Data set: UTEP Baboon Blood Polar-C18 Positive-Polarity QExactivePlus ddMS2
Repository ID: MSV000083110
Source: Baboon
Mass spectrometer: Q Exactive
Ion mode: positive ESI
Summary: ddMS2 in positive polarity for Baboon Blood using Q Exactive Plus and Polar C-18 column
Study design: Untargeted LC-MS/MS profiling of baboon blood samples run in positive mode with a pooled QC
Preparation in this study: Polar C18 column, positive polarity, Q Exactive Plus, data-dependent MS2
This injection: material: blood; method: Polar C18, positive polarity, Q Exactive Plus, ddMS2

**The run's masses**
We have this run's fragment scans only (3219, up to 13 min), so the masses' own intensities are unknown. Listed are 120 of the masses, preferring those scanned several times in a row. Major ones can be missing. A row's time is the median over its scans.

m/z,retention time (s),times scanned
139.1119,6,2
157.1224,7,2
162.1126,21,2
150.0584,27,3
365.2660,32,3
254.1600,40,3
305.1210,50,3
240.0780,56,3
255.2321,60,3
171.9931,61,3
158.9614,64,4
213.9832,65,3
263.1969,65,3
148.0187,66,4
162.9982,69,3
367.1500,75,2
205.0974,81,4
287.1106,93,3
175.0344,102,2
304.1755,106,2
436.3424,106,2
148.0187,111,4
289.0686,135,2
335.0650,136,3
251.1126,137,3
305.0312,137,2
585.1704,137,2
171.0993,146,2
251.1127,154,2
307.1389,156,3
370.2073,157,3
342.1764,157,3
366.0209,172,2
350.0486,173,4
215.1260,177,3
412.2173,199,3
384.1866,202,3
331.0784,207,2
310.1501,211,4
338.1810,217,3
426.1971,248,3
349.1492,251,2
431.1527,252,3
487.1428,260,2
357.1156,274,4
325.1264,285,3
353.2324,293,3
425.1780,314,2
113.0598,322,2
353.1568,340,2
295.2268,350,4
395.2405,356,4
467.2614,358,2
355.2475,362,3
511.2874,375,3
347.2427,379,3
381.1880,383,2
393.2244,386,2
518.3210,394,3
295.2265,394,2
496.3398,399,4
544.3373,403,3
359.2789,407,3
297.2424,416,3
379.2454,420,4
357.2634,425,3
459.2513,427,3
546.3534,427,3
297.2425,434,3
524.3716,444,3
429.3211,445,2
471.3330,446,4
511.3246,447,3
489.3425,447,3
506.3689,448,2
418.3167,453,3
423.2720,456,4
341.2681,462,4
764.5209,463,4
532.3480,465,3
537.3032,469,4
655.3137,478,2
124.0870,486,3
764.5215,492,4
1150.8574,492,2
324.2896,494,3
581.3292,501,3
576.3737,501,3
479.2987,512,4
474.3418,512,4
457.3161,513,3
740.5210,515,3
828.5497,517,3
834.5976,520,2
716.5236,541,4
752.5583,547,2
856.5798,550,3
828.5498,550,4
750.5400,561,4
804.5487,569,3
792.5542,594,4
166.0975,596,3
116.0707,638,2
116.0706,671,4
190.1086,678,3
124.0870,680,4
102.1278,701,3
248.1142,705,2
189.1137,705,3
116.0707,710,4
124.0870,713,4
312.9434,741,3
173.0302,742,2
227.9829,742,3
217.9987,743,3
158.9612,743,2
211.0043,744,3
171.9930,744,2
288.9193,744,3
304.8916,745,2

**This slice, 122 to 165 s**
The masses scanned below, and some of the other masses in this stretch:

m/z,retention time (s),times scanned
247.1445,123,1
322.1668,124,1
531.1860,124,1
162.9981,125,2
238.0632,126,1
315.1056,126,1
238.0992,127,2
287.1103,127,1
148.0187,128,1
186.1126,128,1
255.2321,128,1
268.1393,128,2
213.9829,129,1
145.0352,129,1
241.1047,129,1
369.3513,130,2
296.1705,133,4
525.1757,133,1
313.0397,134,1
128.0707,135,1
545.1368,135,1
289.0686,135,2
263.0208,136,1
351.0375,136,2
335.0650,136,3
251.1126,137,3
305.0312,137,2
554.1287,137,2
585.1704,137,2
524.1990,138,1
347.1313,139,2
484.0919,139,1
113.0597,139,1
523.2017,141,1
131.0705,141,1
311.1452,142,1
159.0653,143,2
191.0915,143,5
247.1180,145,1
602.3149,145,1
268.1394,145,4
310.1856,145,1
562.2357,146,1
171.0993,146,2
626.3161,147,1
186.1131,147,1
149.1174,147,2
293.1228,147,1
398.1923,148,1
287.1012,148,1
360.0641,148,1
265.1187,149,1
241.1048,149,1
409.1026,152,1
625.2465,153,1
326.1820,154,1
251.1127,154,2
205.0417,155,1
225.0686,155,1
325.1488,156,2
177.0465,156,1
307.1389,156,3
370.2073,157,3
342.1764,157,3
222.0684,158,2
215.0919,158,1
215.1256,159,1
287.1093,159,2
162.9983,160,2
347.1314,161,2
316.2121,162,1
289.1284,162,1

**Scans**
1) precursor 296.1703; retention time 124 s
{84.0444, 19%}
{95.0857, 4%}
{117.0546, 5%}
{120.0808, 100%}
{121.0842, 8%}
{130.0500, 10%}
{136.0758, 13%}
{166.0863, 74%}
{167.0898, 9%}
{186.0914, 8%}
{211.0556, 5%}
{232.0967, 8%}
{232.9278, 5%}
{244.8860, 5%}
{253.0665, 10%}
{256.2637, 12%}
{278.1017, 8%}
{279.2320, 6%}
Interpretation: Small ions: 117.0546 C5H9O3+, 84.0444 C4H6NO+. Tentative formulas, best first: C12H26NO7+ 0.35. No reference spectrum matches.

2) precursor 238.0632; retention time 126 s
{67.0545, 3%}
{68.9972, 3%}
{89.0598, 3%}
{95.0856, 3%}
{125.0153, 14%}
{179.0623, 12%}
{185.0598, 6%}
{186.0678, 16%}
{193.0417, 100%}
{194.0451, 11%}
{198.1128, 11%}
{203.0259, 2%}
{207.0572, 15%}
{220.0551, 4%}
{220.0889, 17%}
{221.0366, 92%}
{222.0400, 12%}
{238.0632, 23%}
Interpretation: Ion formula C12H13ClNO2+; adduct and structure open. A better scan would help confirm this.
Annotated peaks:
125.0153 C7H6Cl+
179.0623 C11H12Cl+ loss of CHNO2
193.0417 C11H10ClO+ loss of CH3NO
221.0366 C12H10ClO2+ loss of NH3
238.0632 C12H13ClNO2+ precursor

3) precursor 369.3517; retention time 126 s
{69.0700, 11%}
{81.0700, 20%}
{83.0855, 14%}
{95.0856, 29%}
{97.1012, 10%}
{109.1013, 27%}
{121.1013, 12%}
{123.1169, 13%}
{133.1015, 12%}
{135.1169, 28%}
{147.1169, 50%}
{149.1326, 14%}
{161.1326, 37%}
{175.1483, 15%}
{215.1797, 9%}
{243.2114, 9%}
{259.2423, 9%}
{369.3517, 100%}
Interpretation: Ion formula C27H45+; adduct and structure open. Likely class: Steroids and steroid derivatives.
Annotated peaks:
69.0700 C5H9+
81.0700 C6H9+
83.0855 C6H11+
95.0856 C7H11+
97.1012 C7H13+
109.1013 C8H13+
121.1013 C9H13+
123.1169 C9H15+
133.1015 C10H13+
135.1169 C10H15+
147.1169 C11H15+
149.1326 C11H17+
161.1326 C12H17+
175.1483 C13H19+
215.1797 C16H23+
243.2114 C18H27+
259.2423 C19H31+
369.3517 C27H45+ precursor

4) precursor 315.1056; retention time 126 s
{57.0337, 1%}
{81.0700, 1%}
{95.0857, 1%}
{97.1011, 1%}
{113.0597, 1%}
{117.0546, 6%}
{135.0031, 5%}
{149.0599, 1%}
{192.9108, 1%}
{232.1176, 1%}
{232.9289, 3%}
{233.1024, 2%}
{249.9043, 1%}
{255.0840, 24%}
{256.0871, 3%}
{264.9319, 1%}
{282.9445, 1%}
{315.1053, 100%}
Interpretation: C12H20NaO8+; most likely C12H20O8 as [M+Na]+. No structure assigned. Likely class: Glycerolipids.
Annotated peaks:
81.0700 C6H9+
113.0597 C6H9O2+
117.0546 C5H9O3+
149.0599 C9H9O2+
233.1024 C10H17O6+ loss of C2H3NaO2
255.0840 C10H16NaO6+ loss of C2H4O2
315.1053 C12H20NaO8+ precursor

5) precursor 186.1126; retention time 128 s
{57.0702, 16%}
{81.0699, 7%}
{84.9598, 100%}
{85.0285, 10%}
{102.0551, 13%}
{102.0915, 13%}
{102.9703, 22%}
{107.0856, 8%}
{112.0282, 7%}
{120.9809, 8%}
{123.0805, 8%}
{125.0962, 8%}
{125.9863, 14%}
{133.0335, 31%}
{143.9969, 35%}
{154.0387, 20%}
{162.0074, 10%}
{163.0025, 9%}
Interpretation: Best ion formula, uncertain: C9H16NO3+. This spectrum alone may not be enough to confirm it. Some main peaks are unassigned, so the spectrum may be mixed.

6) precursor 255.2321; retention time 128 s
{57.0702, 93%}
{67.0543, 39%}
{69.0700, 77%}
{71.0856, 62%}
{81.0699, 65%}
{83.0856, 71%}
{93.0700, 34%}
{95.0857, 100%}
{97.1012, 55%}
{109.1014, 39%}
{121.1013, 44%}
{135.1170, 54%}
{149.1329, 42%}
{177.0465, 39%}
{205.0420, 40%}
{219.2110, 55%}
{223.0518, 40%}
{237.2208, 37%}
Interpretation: Ion formula C16H31O2+; adduct and structure open. Likely class: Fatty Acyls.
Annotated peaks:
57.0702 C4H9+
67.0543 C5H7+
69.0700 C5H9+
71.0856 C5H11+
81.0699 C6H9+
83.0856 C6H11+
93.0700 C7H9+
95.0857 C7H11+
97.1012 C7H13+
109.1014 C8H13+
121.1013 C9H13+
135.1170 C10H15+
219.2110 C16H27+ loss of 2 H2O
237.2208 C16H29O+ loss of H2O

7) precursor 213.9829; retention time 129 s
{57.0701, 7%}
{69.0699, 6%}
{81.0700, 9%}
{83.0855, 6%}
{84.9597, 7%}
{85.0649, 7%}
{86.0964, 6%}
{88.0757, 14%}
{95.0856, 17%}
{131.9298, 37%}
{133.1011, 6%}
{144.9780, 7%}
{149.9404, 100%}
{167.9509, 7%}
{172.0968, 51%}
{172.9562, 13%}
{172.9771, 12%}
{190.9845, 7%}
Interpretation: No confident formula. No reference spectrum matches.

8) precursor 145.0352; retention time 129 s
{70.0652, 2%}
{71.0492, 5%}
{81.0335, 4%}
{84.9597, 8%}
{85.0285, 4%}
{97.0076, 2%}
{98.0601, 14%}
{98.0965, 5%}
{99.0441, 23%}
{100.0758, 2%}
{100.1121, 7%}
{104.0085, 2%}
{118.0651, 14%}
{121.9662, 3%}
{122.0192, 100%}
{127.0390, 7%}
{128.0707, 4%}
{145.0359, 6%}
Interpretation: Small ions: 99.0441 C5H7O2+, 71.0492 C4H7O+. No confident formula. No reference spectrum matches.

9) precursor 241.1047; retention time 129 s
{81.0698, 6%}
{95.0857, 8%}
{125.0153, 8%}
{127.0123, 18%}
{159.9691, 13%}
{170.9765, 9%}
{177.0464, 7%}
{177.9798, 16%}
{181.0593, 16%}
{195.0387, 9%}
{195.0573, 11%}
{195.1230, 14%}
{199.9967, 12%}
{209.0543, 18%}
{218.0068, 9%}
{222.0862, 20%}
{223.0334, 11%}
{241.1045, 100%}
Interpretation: Small ions: 95.0857 C7H11+, 81.0698 C6H9+. No confident formula. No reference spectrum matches.

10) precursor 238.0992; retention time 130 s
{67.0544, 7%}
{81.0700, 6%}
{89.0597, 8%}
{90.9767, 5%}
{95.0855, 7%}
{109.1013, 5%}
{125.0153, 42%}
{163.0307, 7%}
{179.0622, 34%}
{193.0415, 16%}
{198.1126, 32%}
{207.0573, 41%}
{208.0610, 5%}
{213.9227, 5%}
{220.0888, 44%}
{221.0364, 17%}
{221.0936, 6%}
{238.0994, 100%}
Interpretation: Likely Ketamine, CNC1(c2ccccc2Cl)CCCCC1=O (C13H16ClNO, [M+H]+). Likely class: Benzene and substituted derivatives.
Annotated peaks:
67.0544 C5H7+
81.0700 C6H9+
95.0855 C7H11+
109.1013 C8H13+
125.0153 C7H6Cl+ chlorobenzyl
163.0307 C10H8Cl+ loss of C3H9NO
179.0622 C11H12Cl+ loss of C2H5NO
193.0415 C11H10ClO+ loss of C2H7N
207.0573 C12H12ClO+ loss of CH5N
220.0888 C13H15ClN+ loss of H2O
238.0994 C13H17ClNO+ precursor
Possible structures for C13H16ClNO [M+H]+ (probability):
Ketamine, CNC1(c2ccccc2Cl)CCCCC1=O: 81%
1-(2-Chloro-N-methylbenzimidoyl)cyclopentanol, CN=C(c1ccccc1Cl)C1(O)CCCC1: 5%
1-(2-chlorophenyl)-2-methyliminocyclohexan-1-ol, CN=C1CCCCC1(O)c1ccccc1Cl: 4%
none of these: 10%

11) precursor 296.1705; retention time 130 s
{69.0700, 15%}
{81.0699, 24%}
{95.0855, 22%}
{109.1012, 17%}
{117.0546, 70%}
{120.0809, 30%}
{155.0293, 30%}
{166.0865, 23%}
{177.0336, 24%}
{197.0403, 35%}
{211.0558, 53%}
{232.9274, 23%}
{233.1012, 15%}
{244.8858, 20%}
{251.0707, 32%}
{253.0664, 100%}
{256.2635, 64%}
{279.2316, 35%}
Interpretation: Best ion formula, uncertain: C12H26NO7+. This spectrum alone may not be enough to confirm it. Some main peaks are unassigned, so the spectrum may be mixed.

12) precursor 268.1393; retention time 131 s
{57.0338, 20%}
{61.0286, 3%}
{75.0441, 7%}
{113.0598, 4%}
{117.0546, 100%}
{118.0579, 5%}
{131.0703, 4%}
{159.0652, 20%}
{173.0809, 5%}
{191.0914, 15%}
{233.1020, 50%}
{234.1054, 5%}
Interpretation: C10H22NO7+; most likely C10H18O7 as [M+NH4]+. No structure assigned.
Annotated peaks:
57.0338 C3H5O+
75.0441 C3H7O2+
117.0546 C5H9O3+
159.0652 C7H11O4+
173.0809 C8H13O4+
191.0914 C8H15O5+ loss of C2H7NO2
233.1020 C10H17O6+ loss of H2O + NH3
Possible structures for C10H18O7 [M+NH4]+ (probability):
CC(=O)OCC(CO)OC(CO)COC(C)=O: 16%
[2-acetyloxy-3-(2,3-dihydroxypropoxy)propyl] acetate, CC(=O)OCC(COCC(O)CO)OC(C)=O: 9%
[3-(3-acetyloxy-2-hydroxypropoxy)-2-hydroxypropyl] acetate, CC(=O)OCC(O)COCC(O)COC(C)=O: 5%
CC(=O)OCC(COC(CO)CO)OC(C)=O (in silico): 4%
[3-(2-acetyloxy-3-hydroxypropoxy)-2-hydroxypropyl] acetate, CC(=O)OCC(O)COCC(CO)OC(C)=O: 4%
none of these: 62%

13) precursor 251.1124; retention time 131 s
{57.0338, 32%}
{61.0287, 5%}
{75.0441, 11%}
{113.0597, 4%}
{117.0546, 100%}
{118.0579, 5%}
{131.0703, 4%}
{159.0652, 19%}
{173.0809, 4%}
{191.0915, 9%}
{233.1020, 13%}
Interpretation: C10H19O7+; most likely C10H18O7 as [M+H]+. No structure assigned.
Annotated peaks:
57.0338 C3H5O+
61.0287 C2H5O2+
75.0441 C3H7O2+
113.0597 C6H9O2+
117.0546 C5H9O3+
131.0703 C6H11O3+
159.0652 C7H11O4+ loss of C3H8O3
191.0915 C8H15O5+ loss of C2H4O2
233.1020 C10H17O6+ loss of H2O
Possible structures for C10H18O7 [M+H]+ (probability):
CC(=O)OCC(CO)OC(CO)COC(C)=O: 18%
[2-acetyloxy-3-(2,3-dihydroxypropoxy)propyl] acetate, CC(=O)OCC(COCC(O)CO)OC(C)=O: 10%
CC(=O)OC(CO)COCC(CO)OC(C)=O: 6%
[3-(2-acetyloxy-3-hydroxypropoxy)-2-hydroxypropyl] acetate, CC(=O)OCC(O)COCC(CO)OC(C)=O: 5%
[3-(3-acetyloxy-2-hydroxypropoxy)-2-hydroxypropyl] acetate, CC(=O)OCC(O)COCC(O)COC(C)=O: 5%
none of these: 56%

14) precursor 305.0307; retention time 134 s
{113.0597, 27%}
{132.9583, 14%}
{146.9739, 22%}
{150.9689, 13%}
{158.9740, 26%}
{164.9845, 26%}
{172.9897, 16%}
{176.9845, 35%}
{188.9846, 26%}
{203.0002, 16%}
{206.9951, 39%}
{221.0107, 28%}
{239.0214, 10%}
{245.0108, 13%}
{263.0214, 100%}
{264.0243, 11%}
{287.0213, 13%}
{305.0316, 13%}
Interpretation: Precursor ion composition C8H11F2O10+; no structure assigned.
Annotated peaks:
113.0597 C6H9O2+
172.9897 C3H3F2O6+
203.0002 C4H5F2O7+
221.0107 C4H7F2O8+ loss of C4H4O2
245.0108 C6H7F2O8+ loss of C2H4O2
263.0214 C6H9F2O9+ loss of C2H2O
287.0213 C8H9F2O9+ loss of H2O
305.0316 C8H11F2O10+ precursor

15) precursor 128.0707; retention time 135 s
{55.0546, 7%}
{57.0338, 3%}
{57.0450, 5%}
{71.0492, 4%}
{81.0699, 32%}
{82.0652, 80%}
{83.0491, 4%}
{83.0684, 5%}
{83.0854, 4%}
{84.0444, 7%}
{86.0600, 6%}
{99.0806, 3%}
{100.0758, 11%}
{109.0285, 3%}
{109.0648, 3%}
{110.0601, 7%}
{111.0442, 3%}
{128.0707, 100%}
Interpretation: Ion formula C6H10NO2+; adduct and structure open.
Annotated peaks:
55.0546 C4H7+ loss of C2H3NO2
71.0492 C4H7O+ loss of C2H3NO
82.0652 C5H8N+ loss of CH2O2
83.0491 C5H7O+ loss of CH3NO
84.0444 C4H6NO+ loss of C2H4O
86.0600 C4H8NO+ loss of C2H2O
100.0758 C5H10NO+ loss of CO
110.0601 C6H8NO+ loss of H2O
128.0707 C6H10NO2+ precursor

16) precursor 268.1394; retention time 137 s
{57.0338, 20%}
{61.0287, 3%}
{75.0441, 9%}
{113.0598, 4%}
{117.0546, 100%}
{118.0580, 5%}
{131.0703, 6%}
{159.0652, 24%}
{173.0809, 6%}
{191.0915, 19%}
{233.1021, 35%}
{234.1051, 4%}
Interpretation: C10H22NO7+; most likely C10H18O7 as [M+NH4]+. No structure assigned.
Annotated peaks:
57.0338 C3H5O+
75.0441 C3H7O2+
113.0598 C6H9O2+
117.0546 C5H9O3+
131.0703 C6H11O3+
159.0652 C7H11O4+
173.0809 C8H13O4+
191.0915 C8H15O5+ loss of C2H7NO2
233.1021 C10H17O6+ loss of H2O + NH3
Possible structures for C10H18O7 [M+NH4]+ (probability):
CC(=O)OCC(CO)OC(CO)COC(C)=O: 16%
[2-acetyloxy-3-(2,3-dihydroxypropoxy)propyl] acetate, CC(=O)OCC(COCC(O)CO)OC(C)=O: 9%
[3-(3-acetyloxy-2-hydroxypropoxy)-2-hydroxypropyl] acetate, CC(=O)OCC(O)COCC(O)COC(C)=O: 5%
CC(=O)OCC(COC(CO)CO)OC(C)=O (in silico): 4%
[3-(2-acetyloxy-3-hydroxypropoxy)-2-hydroxypropyl] acetate, CC(=O)OCC(O)COCC(CO)OC(C)=O: 4%
none of these: 62%

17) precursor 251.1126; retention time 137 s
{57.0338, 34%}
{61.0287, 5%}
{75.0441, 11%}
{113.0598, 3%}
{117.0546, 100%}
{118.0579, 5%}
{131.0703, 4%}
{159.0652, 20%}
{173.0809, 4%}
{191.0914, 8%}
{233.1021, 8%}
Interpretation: C10H19O7+; most likely C10H18O7 as [M+H]+. No structure assigned.
Annotated peaks:
57.0338 C3H5O+
61.0287 C2H5O2+
75.0441 C3H7O2+
117.0546 C5H9O3+
131.0703 C6H11O3+
159.0652 C7H11O4+ loss of C3H8O3
191.0914 C8H15O5+ loss of C2H4O2
233.1021 C10H17O6+ loss of H2O
Possible structures for C10H18O7 [M+H]+ (probability):
CC(=O)OCC(CO)OC(CO)COC(C)=O: 18%
[2-acetyloxy-3-(2,3-dihydroxypropoxy)propyl] acetate, CC(=O)OCC(COCC(O)CO)OC(C)=O: 10%
CC(=O)OC(CO)COCC(CO)OC(C)=O: 6%
[3-(2-acetyloxy-3-hydroxypropoxy)-2-hydroxypropyl] acetate, CC(=O)OCC(O)COCC(CO)OC(C)=O: 5%
[3-(3-acetyloxy-2-hydroxypropoxy)-2-hydroxypropyl] acetate, CC(=O)OCC(O)COCC(O)COC(C)=O: 5%
none of these: 56%

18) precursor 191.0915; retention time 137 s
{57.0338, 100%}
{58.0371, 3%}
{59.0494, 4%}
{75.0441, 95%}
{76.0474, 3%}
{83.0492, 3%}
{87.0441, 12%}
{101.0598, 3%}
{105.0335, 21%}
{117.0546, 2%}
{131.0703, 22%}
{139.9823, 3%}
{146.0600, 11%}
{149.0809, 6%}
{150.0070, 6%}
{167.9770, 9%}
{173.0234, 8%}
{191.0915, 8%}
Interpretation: Ion formula C8H15O5+; adduct and structure open. May be an in-source fragment.
Annotated peaks:
57.0338 C3H5O+
59.0494 C3H7O+
75.0441 C3H7O2+
87.0441 C4H7O2+
105.0335 C7H5O+
131.0703 C6H11O3+ loss of C2H4O2
149.0809 C6H13O4+ loss of C2H2O
191.0915 C8H15O5+ precursor

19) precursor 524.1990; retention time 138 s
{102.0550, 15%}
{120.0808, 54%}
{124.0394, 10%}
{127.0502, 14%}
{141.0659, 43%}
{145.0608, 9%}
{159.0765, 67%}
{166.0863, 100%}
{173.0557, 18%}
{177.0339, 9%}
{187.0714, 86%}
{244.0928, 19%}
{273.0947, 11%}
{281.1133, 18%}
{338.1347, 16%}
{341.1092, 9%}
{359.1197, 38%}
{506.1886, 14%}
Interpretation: C22H30N5O10+; most likely C22H29N5O10 as [M+H]+. No structure assigned. Likely class: Polypeptides.
Annotated peaks:
102.0550 C4H8NO2+
120.0808 C8H10N+
124.0394 C6H6NO2+
127.0502 C5H7N2O2+
141.0659 C6H9N2O2+
145.0608 C5H9N2O3+
159.0765 C6H11N2O3+
166.0863 C9H12NO2+
173.0557 C6H9N2O4+
187.0714 C7H11N2O4+
244.0928 C9H14N3O5+
273.0947 C10H15N3O6+•
281.1133 C13H17N2O5+
338.1347 C15H20N3O6+
341.1092 C13H17N4O7+
359.1197 C13H19N4O8+
506.1886 C22H28N5O9+ loss of H2O

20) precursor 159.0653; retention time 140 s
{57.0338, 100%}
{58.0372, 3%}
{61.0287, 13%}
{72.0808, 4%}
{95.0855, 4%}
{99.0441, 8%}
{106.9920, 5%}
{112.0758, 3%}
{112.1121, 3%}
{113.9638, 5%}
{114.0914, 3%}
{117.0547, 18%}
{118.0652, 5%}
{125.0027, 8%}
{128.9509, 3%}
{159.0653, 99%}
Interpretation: Ion formula C7H11O4+; adduct and structure open. May be an in-source fragment.
Annotated peaks:
57.0338 C3H5O+
61.0287 C2H5O2+ loss of C5H6O2
99.0441 C5H7O2+ loss of C2H4O2
117.0547 C5H9O3+ loss of C2H2O
159.0653 C7H11O4+ precursor

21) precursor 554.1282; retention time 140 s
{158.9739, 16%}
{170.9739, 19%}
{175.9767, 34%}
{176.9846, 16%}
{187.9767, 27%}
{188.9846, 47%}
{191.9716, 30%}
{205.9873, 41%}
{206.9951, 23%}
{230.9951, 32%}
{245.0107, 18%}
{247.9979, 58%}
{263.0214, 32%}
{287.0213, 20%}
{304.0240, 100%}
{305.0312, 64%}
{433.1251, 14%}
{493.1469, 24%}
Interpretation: Tentative formulas, best first: C19H30N3O12P2+ 0.16. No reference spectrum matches.

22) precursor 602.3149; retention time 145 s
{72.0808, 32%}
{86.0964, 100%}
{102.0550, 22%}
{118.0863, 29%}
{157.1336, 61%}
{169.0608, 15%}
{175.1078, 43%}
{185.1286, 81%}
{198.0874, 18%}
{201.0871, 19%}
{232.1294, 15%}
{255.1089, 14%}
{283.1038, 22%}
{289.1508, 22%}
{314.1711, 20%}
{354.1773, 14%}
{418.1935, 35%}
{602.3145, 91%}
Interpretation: C25H44N7O10+; most likely C25H43N7O10 as [M+H]+. No structure assigned. Likely class: Polypeptides.
Annotated peaks:
72.0808 C4H10N+
86.0964 C5H12N+
102.0550 C4H8NO2+
118.0863 C5H12NO2+
157.1336 C8H17N2O+
169.0608 C7H9N2O3+
175.1078 C7H15N2O3+
185.1286 C9H17N2O2+
198.0874 C8H12N3O3+
201.0871 C8H13N2O4+
232.1294 C9H18N3O4+
255.1089 C10H15N4O4+
289.1508 C11H21N4O5+
418.1935 C16H28N5O8+
602.3145 C25H44N7O10+ precursor
Possible structures for C25H43N7O10 [M+H]+ (probability):
CC(C)CC(N)C(=O)NC(C)C(=O)NC(CCC(=O)O)C(=O)NCC(=O)NCC(=O)NCC(=O)NC(C(=O)O)C(C)C (in silico): 11%
none of these: 89%

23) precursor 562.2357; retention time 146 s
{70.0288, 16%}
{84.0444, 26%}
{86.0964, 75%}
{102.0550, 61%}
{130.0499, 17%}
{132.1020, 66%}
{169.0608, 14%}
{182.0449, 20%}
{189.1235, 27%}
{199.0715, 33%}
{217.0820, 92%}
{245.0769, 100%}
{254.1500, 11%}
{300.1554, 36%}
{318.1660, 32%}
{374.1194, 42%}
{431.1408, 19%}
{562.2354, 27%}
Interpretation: C22H36N5O12+; most likely C22H35N5O12 as [M+H]+. No structure assigned. Likely class: Polypeptides.
Annotated peaks:
70.0288 C3H4NO+
84.0444 C4H6NO+
86.0964 C5H12N+
102.0550 C4H8NO2+
130.0499 C5H8NO3+
132.1020 C6H14NO2+
169.0608 C7H9N2O3+
182.0449 C8H8NO4+
189.1235 C8H17N2O3+
199.0715 C8H11N2O4+
217.0820 C8H13N2O5+
245.0769 C9H13N2O6+
254.1500 C12H20N3O3+
300.1554 C13H22N3O5+
318.1660 C13H24N3O6+
374.1194 C14H20N3O9+
431.1408 C16H23N4O10+
562.2354 C22H36N5O12+ precursor

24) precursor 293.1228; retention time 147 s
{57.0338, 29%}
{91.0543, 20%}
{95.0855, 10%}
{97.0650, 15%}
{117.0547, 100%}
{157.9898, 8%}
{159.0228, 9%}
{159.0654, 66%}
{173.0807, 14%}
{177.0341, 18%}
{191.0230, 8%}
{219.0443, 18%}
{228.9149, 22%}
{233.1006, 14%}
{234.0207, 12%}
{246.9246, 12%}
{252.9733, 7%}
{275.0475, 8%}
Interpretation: C12H21O8+; most likely C12H20O8 as [M+H]+. No structure assigned. Another ion of the same compound would help confirm this.
Annotated peaks:
57.0338 C3H5O+
91.0543 C7H7+
95.0855 C7H11+
97.0650 C6H9O+
117.0547 C5H9O3+
159.0654 C7H11O4+
173.0807 C8H13O4+

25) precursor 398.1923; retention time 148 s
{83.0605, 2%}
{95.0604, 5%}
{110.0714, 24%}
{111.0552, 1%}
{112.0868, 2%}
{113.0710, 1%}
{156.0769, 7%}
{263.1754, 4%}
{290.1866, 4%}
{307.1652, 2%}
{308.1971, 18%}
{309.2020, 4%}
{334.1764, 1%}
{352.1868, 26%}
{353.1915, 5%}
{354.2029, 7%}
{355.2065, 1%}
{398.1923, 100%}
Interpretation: C18H28N3O7+; most likely C18H27N3O7 as [M+H]+. No structure assigned.
Annotated peaks:
83.0605 C4H7N2+
95.0604 C5H7N2+
110.0714 C5H8N3+
111.0552 C5H7N2O+
112.0868 C5H10N3+
113.0710 C5H9N2O+
156.0769 C6H10N3O2+
263.1754 C15H23N2O2+
290.1866 C16H24N3O2+
307.1652 C16H23N2O4+ loss of C2H5NO3
308.1971 C16H26N3O3+ loss of C2H2O4
334.1764 C17H24N3O4+ loss of CH2O2 + H2O
352.1868 C17H26N3O5+ loss of CH2O2
354.2029 C17H28N3O5+ loss of CO2
398.1923 C18H28N3O7+ precursor
Possible structures for C18H27N3O7 [M+H]+ (probability):
O=C(CCCCCCCCC(C(=O)O)C(=O)O)NC(Cc1cnc[nH]1)C(=O)O (in silico): 17%
none of these: 83%

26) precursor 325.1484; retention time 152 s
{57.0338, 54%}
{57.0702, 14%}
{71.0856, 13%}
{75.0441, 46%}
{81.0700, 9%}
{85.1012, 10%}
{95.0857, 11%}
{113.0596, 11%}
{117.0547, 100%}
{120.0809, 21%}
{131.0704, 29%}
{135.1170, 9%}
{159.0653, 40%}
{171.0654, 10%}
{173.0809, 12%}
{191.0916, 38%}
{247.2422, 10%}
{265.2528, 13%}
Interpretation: Tentative formulas, best first: C13H25O9+ 0.76. If right, neutral C13H24O9, [M+H]+. Under C13H25O9+: fragment formulas: 191.0916 C8H15O5+, 173.0809 C8H13O4+, 171.0654 C8H11O4+, 159.0653 C7H11O4+, 135.1170 C10H15+, 131.0704 C6H11O3+, 117.0547 C5H9O3+, 113.0596 C6H9O2+, 95.0857 C7H11+, 85.1012 C6H13+, 81.0700 C6H9+, 75.0441 C3H7O2+, 71.0856 C5H11+, 57.0702 C4H9+, 57.0338 C3H5O+. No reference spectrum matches.

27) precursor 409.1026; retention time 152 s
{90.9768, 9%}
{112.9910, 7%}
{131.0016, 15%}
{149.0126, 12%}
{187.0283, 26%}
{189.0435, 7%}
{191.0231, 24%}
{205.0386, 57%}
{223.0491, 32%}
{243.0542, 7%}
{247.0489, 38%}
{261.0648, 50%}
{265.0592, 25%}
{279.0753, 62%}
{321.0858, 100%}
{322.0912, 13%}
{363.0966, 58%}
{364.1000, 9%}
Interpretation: Precursor loses CH2O2 to 363.0966, C6H10O5 to 247.0489. Tentative formulas, best first: C13H21N4O9S+ 0.68. If right, neutral C13H20N4O9S, [M+H]+. Under C13H21N4O9S+: fragment formulas: 363.0966 C12H19N4O7S+, 321.0858 C10H17N4O6S+, 279.0753 C8H15N4O5S+, 265.0592 C7H13N4O5S+, 223.0491 C5H11N4O4S+, 205.0386 C5H9N4O3S+, 189.0435 C5H9N4O2S+. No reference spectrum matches.

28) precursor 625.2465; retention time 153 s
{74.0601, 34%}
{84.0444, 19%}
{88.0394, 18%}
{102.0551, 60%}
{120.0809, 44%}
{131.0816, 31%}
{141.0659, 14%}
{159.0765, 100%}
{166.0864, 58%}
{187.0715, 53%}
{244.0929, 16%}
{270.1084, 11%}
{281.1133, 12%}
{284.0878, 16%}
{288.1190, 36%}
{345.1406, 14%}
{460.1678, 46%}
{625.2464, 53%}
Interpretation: C26H37N6O12+; most likely C26H36N6O12 as [M+H]+. No structure assigned. Likely class: Polypeptides.
Annotated peaks:
74.0601 C3H8NO+
84.0444 C4H6NO+
88.0394 C3H6NO2+
102.0551 C4H8NO2+
120.0809 C8H10N+
131.0816 C5H11N2O2+
141.0659 C6H9N2O2+
159.0765 C6H11N2O3+
166.0864 C9H12NO2+
187.0715 C7H11N2O4+
244.0929 C9H14N3O5+
270.1084 C11H16N3O5+
281.1133 C13H17N2O5+
284.0878 C11H14N3O6+
288.1190 C11H18N3O6+
460.1678 C17H26N5O10+
625.2464 C26H37N6O12+ precursor
Possible structures for C26H36N6O12 [M+H]+ (probability):
CC(O)C(N)C(=O)NCC(=O)NC(CCC(=O)O)C(=O)NCC(=O)NC(CC(=O)O)C(=O)NC(Cc1ccccc1)C(=O)O (in silico): 17%
none of these: 83%

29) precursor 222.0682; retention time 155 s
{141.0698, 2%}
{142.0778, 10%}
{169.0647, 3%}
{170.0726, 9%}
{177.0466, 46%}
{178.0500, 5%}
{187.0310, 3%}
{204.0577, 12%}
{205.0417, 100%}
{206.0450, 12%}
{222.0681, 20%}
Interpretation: Likely Dehydronorketamine, NC1(c2ccccc2Cl)CCC=CC1=O (C12H12ClNO, [M+H]+). Likely class: Benzene and substituted derivatives.
Annotated peaks:
177.0466 C11H10Cl+ loss of CH3NO
204.0577 C12H11ClN+ loss of H2O
205.0417 C12H10ClO+ loss of NH3
222.0681 C12H13ClNO+ precursor
Possible structures for C12H12ClNO [M+H]+ (probability):
Dehydronorketamine, NC1(c2ccccc2Cl)CCC=CC1=O: 74%
none of these: 26%

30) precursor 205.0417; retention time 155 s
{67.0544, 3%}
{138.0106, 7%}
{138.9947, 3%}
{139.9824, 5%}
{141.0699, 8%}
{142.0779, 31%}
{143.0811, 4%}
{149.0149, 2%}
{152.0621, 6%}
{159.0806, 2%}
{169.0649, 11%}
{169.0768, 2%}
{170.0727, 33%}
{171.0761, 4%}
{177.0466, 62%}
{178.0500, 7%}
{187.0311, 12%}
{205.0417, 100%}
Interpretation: Appears at about the same time as scan 29, and the two masses fit one molecule, C12H12ClNO, as [M+H]+ there and [M+H-NH3]+ here. So this ion is probably C12H10ClO+.
Annotated peaks:
67.0544 C5H7+
138.9947 C7H4ClO+ loss of C5H6
141.0699 C11H9+ loss of CHClO
142.0779 C11H10+•
169.0649 C12H9O+ loss of HCl
170.0727 C12H10O+•
177.0466 C11H10Cl+ loss of CO
187.0311 C12H8Cl+ loss of H2O
205.0417 C12H10ClO+ precursor

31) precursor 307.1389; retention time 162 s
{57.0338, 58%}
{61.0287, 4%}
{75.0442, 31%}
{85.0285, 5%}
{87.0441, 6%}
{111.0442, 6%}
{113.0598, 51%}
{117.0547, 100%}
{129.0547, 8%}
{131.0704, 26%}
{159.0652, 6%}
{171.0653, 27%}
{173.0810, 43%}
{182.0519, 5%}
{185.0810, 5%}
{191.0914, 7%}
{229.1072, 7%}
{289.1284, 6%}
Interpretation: Ion formula C13H23O8+; adduct and structure open.
Annotated peaks:
57.0338 C3H5O+
61.0287 C2H5O2+
75.0442 C3H7O2+
85.0285 C4H5O2+
87.0441 C4H7O2+
111.0442 C6H7O2+
113.0598 C6H9O2+
117.0547 C5H9O3+
129.0547 C6H9O3+
131.0704 C6H11O3+
159.0652 C7H11O4+
171.0653 C8H11O4+
173.0810 C8H13O4+
185.0810 C9H13O4+
191.0914 C8H15O5+
229.1072 C11H17O5+ loss of C2H6O3
289.1284 C13H21O7+ loss of H2O

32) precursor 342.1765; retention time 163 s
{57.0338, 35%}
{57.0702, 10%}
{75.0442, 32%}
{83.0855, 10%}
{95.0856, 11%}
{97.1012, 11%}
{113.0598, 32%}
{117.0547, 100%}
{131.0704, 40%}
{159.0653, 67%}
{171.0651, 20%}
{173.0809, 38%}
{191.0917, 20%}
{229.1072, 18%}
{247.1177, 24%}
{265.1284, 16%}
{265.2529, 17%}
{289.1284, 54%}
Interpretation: C13H28NO9+; most likely C13H24O9 as [M+NH4]+. No structure assigned. Likely class: Glycerolipids.
Annotated peaks:
57.0338 C3H5O+
57.0702 C4H9+
75.0442 C3H7O2+
83.0855 C6H11+
95.0856 C7H11+
97.1012 C7H13+
113.0598 C6H9O2+
117.0547 C5H9O3+
131.0704 C6H11O3+
159.0653 C7H11O4+
171.0651 C8H11O4+
173.0809 C8H13O4+
191.0917 C8H15O5+
229.1072 C11H17O5+
247.1177 C11H19O6+
265.1284 C11H21O7+ loss of C2H7NO2
289.1284 C13H21O7+ loss of 2 H2O + NH3
Possible structures for C13H24O9 [M+NH4]+ (probability):
CC(=O)OCC(O)COCC(O)COCC(O)COC(C)=O: 26%
CC(=O)OCC(COCC(O)COCC(O)CO)OC(C)=O: 7%
O=CCOC(CO)COCC(CO)OCC(CO)OCC=O: 4%
none of these: 63%

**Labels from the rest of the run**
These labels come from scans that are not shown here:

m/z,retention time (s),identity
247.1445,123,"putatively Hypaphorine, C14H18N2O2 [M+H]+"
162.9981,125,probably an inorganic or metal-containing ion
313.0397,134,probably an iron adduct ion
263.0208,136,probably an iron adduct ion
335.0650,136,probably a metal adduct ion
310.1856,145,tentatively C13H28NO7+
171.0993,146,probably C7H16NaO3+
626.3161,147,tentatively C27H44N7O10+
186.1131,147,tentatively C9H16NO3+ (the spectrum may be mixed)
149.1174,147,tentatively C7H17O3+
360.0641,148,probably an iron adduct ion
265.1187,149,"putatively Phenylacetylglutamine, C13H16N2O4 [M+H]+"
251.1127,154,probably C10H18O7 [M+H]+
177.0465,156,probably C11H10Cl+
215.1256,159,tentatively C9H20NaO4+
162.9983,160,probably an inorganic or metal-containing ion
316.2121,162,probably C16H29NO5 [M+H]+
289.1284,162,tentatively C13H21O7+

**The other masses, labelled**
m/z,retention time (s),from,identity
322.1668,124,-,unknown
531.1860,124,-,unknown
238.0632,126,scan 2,probably C12H13ClNO2+
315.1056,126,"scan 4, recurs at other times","probably C12H20O8 [M+Na]+ (perhaps background, or a peak's tail)"
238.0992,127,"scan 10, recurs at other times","likely Ketamine, C13H16ClNO [M+H]+ (perhaps background, or a peak's tail)"
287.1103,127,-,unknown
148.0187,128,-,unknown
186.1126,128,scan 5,tentatively C9H16NO3+ (the spectrum may be mixed)
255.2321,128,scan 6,C16H31O2+
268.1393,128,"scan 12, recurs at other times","probably C10H18O7 [M+NH4]+ (perhaps background, or a peak's tail)"
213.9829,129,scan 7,unknown
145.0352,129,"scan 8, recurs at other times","unknown (perhaps background, or a peak's tail)"
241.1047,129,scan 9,unknown
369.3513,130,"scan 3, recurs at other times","C27H45+ (perhaps background, or a peak's tail)"
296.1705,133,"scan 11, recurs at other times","tentatively C12H26NO7+ (the spectrum may be mixed) (perhaps background, or a peak's tail)"
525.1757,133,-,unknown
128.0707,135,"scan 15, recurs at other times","C6H10NO2+ (perhaps background, or a peak's tail)"
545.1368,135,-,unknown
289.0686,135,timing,probably [M+K]+ of the molecule that gives 251.1126 (C10H18O7)
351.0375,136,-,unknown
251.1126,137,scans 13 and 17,probably C10H18O7 [M+H]+
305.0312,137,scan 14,C8H11F2O10+
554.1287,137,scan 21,unknown
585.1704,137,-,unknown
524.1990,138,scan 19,probably C22H29N5O10 [M+H]+
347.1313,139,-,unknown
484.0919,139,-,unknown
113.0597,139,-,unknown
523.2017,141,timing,probably [2M+Na]+ of the molecule that gives 251.1126 (C10H18O7)
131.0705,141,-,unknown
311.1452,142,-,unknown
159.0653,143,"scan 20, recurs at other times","C7H11O4+ (perhaps background, or a peak's tail)"
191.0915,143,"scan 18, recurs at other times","C8H15O5+ (perhaps background, or a peak's tail)"
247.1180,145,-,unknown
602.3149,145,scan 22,probably C25H43N7O10 [M+H]+
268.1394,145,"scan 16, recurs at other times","probably C10H18O7 [M+NH4]+ (perhaps background, or a peak's tail)"
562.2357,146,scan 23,probably C22H35N5O12 [M+H]+
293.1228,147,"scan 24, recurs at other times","probably C12H20O8 [M+H]+ (perhaps background, or a peak's tail)"
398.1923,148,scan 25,probably C18H27N3O7 [M+H]+
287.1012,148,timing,probably [M+Na]+ of the molecule that gives 265.1187 (putatively Phenylacetylglutamine)
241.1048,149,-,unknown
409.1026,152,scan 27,unknown
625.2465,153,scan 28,probably C26H36N6O12 [M+H]+
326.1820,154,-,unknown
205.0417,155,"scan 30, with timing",probably [M+H-NH3]+ of the molecule that gives 222.0684 (likely Dehydronorketamine)
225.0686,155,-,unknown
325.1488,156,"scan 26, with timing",probably [M+H]+ of the molecule that gives 342.1764 (C13H24O9)
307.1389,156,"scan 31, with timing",probably [M+H-H2O]+ of the molecule that gives 342.1764 (C13H24O9)
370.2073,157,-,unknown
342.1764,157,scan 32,probably C13H24O9 [M+NH4]+
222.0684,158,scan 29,"likely Dehydronorketamine, C12H12ClNO [M+H]+"
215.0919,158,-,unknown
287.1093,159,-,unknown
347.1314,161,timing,probably [M+Na]+ of the molecule that gives 342.1764 (C13H24O9)

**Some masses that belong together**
- At 137 s, 3 masses probably come from one molecule, C10H18O7: 251.1126 [M+H]+, 289.0686 [M+K]+ and 523.2017 [2M+Na]+.
- At 149 s, 2 masses probably come from one molecule, putatively Phenylacetylglutamine (C13H16N2O4): 265.1187 [M+H]+ and 287.1012 [M+Na]+.
- At 157 s, 4 masses probably come from one molecule, C13H24O9: 342.1764 [M+NH4]+, 325.1488 [M+H]+, 347.1314 [M+Na]+ and 307.1389 [M+H-H2O]+.
- At 158 s, 2 masses probably come from one molecule, likely Dehydronorketamine (C12H12ClNO): 222.0684 [M+H]+ and 205.0417 [M+H-NH3]+.